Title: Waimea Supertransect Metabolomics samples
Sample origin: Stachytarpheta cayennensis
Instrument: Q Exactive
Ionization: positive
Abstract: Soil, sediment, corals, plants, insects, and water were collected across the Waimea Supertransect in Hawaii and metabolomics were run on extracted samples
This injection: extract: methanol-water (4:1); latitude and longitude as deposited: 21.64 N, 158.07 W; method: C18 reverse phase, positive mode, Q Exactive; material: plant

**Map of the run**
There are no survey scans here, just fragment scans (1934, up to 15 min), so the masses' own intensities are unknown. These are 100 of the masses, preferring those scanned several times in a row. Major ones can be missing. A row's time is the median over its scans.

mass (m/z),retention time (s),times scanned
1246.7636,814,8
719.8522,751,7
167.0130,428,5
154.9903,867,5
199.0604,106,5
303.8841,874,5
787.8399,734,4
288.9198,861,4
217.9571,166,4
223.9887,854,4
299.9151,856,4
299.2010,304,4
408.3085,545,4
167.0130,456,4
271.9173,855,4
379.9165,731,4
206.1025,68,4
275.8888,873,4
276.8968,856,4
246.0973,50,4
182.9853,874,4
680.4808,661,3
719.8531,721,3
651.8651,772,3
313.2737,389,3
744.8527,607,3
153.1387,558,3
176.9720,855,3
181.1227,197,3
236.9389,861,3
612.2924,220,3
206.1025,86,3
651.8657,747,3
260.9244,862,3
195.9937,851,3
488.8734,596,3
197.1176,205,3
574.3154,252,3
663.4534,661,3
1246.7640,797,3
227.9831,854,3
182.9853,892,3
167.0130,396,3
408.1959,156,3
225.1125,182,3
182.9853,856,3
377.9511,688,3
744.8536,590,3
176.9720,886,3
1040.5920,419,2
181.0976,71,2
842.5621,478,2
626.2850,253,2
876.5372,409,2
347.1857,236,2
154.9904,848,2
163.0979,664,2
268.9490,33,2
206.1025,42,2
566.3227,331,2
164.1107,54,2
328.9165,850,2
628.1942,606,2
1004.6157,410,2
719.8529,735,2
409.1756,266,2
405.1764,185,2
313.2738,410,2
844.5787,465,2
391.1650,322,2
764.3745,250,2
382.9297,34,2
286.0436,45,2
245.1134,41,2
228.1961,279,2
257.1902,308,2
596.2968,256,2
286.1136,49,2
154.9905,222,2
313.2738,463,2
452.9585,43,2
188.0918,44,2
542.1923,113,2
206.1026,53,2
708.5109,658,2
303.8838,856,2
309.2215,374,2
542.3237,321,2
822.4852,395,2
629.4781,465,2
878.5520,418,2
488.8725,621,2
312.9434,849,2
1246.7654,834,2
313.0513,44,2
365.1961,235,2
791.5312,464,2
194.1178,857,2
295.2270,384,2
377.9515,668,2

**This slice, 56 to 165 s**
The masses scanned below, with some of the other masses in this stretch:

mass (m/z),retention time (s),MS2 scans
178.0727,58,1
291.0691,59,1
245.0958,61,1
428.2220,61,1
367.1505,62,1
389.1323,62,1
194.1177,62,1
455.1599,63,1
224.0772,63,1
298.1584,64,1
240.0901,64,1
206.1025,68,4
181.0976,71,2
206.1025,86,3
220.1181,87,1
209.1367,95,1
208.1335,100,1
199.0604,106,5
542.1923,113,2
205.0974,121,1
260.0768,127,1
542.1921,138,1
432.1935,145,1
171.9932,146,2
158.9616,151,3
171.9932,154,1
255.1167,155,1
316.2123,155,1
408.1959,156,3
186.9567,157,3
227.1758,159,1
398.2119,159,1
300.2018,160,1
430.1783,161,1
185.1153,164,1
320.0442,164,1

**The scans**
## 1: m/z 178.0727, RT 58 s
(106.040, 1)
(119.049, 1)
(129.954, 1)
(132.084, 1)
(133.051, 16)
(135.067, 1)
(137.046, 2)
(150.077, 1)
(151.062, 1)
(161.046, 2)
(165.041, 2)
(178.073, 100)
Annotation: Ion C7H8N5O+, likely [M+H]+ of C7H7N5O; structure open.
Possible structures for C7H7N5O [M+H]+ (probability): 0.10 2-Amino-4-hydroxypteridine, Cc1cnc2[nH]c(=N)nc(O)c2n1; 0.05 2-(methylamino)-1H-pteridin-4-one, CNc1nc(=O)c2nccnc2[nH]1; 0.85 none of these

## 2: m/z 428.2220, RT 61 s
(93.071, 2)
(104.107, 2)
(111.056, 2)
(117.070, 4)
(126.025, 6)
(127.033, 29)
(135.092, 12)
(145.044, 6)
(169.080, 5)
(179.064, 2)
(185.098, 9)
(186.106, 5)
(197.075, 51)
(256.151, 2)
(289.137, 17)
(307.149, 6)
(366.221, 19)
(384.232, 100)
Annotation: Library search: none. Ranked ion formulas (unconfirmed): C20H34N3O5S+ 0.76. The first would be C20H33N3O5S as [M+H]+. Precursor loses CO2 to 384.232. Low-mass fragments fit 135.092 C8H11N2+.

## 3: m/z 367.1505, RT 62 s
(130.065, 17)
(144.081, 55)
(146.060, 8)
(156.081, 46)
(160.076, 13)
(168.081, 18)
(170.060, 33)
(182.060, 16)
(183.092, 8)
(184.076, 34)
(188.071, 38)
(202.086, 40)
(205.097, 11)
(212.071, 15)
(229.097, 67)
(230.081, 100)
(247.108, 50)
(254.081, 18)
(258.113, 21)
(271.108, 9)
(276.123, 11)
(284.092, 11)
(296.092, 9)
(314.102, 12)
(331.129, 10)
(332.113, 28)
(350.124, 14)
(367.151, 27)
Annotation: C17H23N2O7+ fits the precursor's mass; [M+H]+ of C17H22N2O7. Structure not assigned.

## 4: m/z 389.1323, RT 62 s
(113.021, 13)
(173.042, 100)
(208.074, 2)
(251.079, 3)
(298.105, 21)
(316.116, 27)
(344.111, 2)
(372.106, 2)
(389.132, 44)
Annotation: Appears at about the same time as scan 3, and together they fit one molecule, C17H22N2O7, as [M+H]+ there and [M+Na]+ here. That would make the ion C17H22N2NaO7+.
Possible structures for C17H22N2O7 [M+Na]+ (probability): 0.49 O=C(O)C1Cc2c([nH]c3ccccc23)C(C(O)C(O)C(O)C(O)CO)N1; 0.15 Tryptophan 2-C-mannoside, NC(Cc1c(C2OC(CO)C(O)C(O)C2O)[nH]c2ccccc12)C(=O)O; 0.04 CCC(O)C(O)(O)C(O)(O)C1NC(C(=O)O)Cc2c1[nH]c1ccccc21; 0.32 none of these

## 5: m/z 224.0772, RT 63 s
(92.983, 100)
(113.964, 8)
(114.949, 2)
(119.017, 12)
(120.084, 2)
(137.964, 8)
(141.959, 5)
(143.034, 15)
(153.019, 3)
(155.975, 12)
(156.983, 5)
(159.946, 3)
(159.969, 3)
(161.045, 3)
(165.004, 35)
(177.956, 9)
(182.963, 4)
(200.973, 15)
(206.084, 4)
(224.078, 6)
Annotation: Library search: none. Ranked ion formulas (unconfirmed): C8H18NO2S2+ 0.19. Precursor loses C3H9N to 165.004.

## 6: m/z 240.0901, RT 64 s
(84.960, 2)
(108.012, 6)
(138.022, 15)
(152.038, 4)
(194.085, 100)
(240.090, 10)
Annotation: Peaks explained: 194.085 C7H16NO3S+, 138.022 C3H8NO3S+. Ion C8H18NO5S+, likely [M+H]+ of C8H17NO5S; structure open.
Possible structures for C8H17NO5S [M+H]+ (probability): 0.22 CC(C)CC(NCCS(=O)(=O)O)C(=O)O; 0.78 none of these

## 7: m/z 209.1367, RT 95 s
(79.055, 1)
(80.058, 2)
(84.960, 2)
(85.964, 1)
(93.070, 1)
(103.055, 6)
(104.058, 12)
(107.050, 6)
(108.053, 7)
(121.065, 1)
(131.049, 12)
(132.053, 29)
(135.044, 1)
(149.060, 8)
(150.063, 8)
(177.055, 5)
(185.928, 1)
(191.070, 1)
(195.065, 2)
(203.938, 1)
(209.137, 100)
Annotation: Ion formula C12H18NO2+; adduct and structure open. What was isolated is the M+1 isotope of that ion.

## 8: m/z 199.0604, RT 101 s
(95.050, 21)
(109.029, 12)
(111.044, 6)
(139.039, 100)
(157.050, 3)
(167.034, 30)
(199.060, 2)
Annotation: Assigned ions: 167.034 C8H7O4+, 139.039 C7H7O3+, 111.044 C6H7O2+, 109.029 C6H5O2+, 95.050 C6H7O+. Ion C9H11O5+, likely [M+H]+ of C9H10O5; structure open.

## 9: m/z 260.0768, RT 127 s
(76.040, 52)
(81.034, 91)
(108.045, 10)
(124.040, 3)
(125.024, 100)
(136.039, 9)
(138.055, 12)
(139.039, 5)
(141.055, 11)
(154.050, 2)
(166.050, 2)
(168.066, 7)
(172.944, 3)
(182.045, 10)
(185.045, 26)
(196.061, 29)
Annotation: Ion C10H14NO7+, likely [M+H]+ of C10H13NO7; structure open. Class: Carboxylic acids and derivatives.

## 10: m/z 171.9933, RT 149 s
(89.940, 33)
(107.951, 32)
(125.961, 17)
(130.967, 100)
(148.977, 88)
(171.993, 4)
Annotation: Reads as inorganic or metal-containing ion.

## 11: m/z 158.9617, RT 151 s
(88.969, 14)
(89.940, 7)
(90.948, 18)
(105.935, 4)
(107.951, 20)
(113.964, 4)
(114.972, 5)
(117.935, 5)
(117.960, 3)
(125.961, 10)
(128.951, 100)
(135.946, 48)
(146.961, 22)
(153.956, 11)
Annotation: Reads as salt cluster ion.

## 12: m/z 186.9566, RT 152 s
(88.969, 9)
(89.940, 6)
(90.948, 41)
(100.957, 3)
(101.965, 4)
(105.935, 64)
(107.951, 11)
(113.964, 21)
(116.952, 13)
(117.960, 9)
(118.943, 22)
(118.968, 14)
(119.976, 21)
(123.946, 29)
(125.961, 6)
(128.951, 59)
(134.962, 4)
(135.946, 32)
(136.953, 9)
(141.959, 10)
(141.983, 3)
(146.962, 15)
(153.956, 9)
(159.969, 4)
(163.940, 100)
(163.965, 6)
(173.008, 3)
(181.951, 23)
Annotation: Reads as inorganic or metal-containing ion.

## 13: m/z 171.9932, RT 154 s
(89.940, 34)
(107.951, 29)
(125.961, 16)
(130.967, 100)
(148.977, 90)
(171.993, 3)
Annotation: Reads as inorganic or metal-containing ion.

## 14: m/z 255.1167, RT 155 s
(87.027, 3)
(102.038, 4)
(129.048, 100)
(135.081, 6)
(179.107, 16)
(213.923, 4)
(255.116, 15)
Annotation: Tentative composition C12H19N2O2S+.

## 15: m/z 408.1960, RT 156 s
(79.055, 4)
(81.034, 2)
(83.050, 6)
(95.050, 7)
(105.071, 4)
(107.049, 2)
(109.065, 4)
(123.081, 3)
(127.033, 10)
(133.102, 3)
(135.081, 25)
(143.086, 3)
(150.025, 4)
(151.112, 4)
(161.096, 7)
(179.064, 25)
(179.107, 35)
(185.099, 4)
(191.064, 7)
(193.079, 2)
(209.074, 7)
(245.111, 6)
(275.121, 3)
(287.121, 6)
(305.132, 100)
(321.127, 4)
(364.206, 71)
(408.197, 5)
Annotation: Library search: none. Ranked ion formulas (unconfirmed): C20H30N3O4S+ 0.15. Low-mass fragments fit 161.096 C11H13O+, 135.081 C9H11O+, 95.050 C6H7O+, 83.050 C5H7O+.

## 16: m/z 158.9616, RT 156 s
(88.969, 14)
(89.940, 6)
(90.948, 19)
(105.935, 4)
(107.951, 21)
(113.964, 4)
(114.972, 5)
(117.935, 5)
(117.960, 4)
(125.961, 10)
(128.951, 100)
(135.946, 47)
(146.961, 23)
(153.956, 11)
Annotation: Reads as salt cluster ion.

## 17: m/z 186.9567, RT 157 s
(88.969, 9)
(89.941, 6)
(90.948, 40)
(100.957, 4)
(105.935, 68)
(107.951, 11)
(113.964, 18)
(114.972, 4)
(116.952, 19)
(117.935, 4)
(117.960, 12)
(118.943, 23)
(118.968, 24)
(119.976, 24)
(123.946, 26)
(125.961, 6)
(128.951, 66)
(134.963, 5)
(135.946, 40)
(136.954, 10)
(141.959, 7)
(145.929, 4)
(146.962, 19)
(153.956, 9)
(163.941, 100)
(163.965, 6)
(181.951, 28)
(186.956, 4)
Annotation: Reads as inorganic or metal-containing ion.

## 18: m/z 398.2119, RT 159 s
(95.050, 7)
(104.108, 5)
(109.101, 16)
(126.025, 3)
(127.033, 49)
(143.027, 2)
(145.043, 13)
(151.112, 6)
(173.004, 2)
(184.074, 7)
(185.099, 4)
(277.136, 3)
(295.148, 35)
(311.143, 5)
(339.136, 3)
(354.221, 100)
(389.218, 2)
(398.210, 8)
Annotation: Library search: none. Formula: undetermined. Low-mass fragments fit 151.112 C10H15O+, 109.101 C8H13+, 104.108 C5H14NO+, 95.050 C6H7O+.

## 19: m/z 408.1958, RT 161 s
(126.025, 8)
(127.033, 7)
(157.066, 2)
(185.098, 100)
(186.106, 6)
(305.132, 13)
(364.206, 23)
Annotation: Tentative composition C20H30N3O4S+.

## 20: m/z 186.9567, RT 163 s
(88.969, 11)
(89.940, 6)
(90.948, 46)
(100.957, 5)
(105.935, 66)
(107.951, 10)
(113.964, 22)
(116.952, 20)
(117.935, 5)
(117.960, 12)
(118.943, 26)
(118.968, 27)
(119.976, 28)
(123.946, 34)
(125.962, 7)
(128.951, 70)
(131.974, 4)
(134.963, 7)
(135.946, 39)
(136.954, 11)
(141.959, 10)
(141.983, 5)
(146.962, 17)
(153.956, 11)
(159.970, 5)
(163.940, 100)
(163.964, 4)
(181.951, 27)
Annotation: Reads as inorganic or metal-containing ion.

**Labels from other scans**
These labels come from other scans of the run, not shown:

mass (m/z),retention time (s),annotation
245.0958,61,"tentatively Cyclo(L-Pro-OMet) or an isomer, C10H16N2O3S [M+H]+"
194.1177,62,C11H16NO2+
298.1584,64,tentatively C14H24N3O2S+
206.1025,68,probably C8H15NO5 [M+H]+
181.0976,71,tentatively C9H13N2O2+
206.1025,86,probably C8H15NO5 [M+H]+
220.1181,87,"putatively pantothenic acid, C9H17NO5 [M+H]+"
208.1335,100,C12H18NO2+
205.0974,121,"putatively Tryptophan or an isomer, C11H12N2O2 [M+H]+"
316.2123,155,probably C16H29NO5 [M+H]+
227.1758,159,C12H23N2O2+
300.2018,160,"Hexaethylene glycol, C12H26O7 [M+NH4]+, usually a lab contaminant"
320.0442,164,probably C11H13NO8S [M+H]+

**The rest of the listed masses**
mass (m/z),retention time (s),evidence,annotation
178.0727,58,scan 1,probably C7H7N5O [M+H]+
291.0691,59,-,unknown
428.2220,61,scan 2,unknown
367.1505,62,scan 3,probably C17H22N2O7 [M+H]+
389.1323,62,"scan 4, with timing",probably [M+Na]+ of the molecule that gives 367.1505 (C17H22N2O7)
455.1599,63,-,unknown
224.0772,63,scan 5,unknown
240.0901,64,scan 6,probably C8H17NO5S [M+H]+
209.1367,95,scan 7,perhaps an isotope peak of C12H18NO2+
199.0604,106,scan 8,probably C9H10O5 [M+H]+
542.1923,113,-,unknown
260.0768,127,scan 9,probably C10H13NO7 [M+H]+
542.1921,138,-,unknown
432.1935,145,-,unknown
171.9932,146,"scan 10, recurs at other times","probably an inorganic or metal-containing ion (perhaps background, or a peak's tail)"
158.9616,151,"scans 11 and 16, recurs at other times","probably a salt cluster ion (perhaps background, or a peak's tail)"
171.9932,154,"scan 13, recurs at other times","probably an inorganic or metal-containing ion (perhaps background, or a peak's tail)"
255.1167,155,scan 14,tentatively C12H19N2O2S+
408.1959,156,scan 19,tentatively C20H30N3O4S+
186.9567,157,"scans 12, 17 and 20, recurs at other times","probably an inorganic or metal-containing ion (perhaps background, or a peak's tail)"
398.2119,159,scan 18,unknown
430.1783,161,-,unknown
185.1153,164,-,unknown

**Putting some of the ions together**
- At 62 s, 2 masses probably come from one molecule, C17H22N2O7: 367.1505 [M+H]+ and 389.1323 [M+Na]+.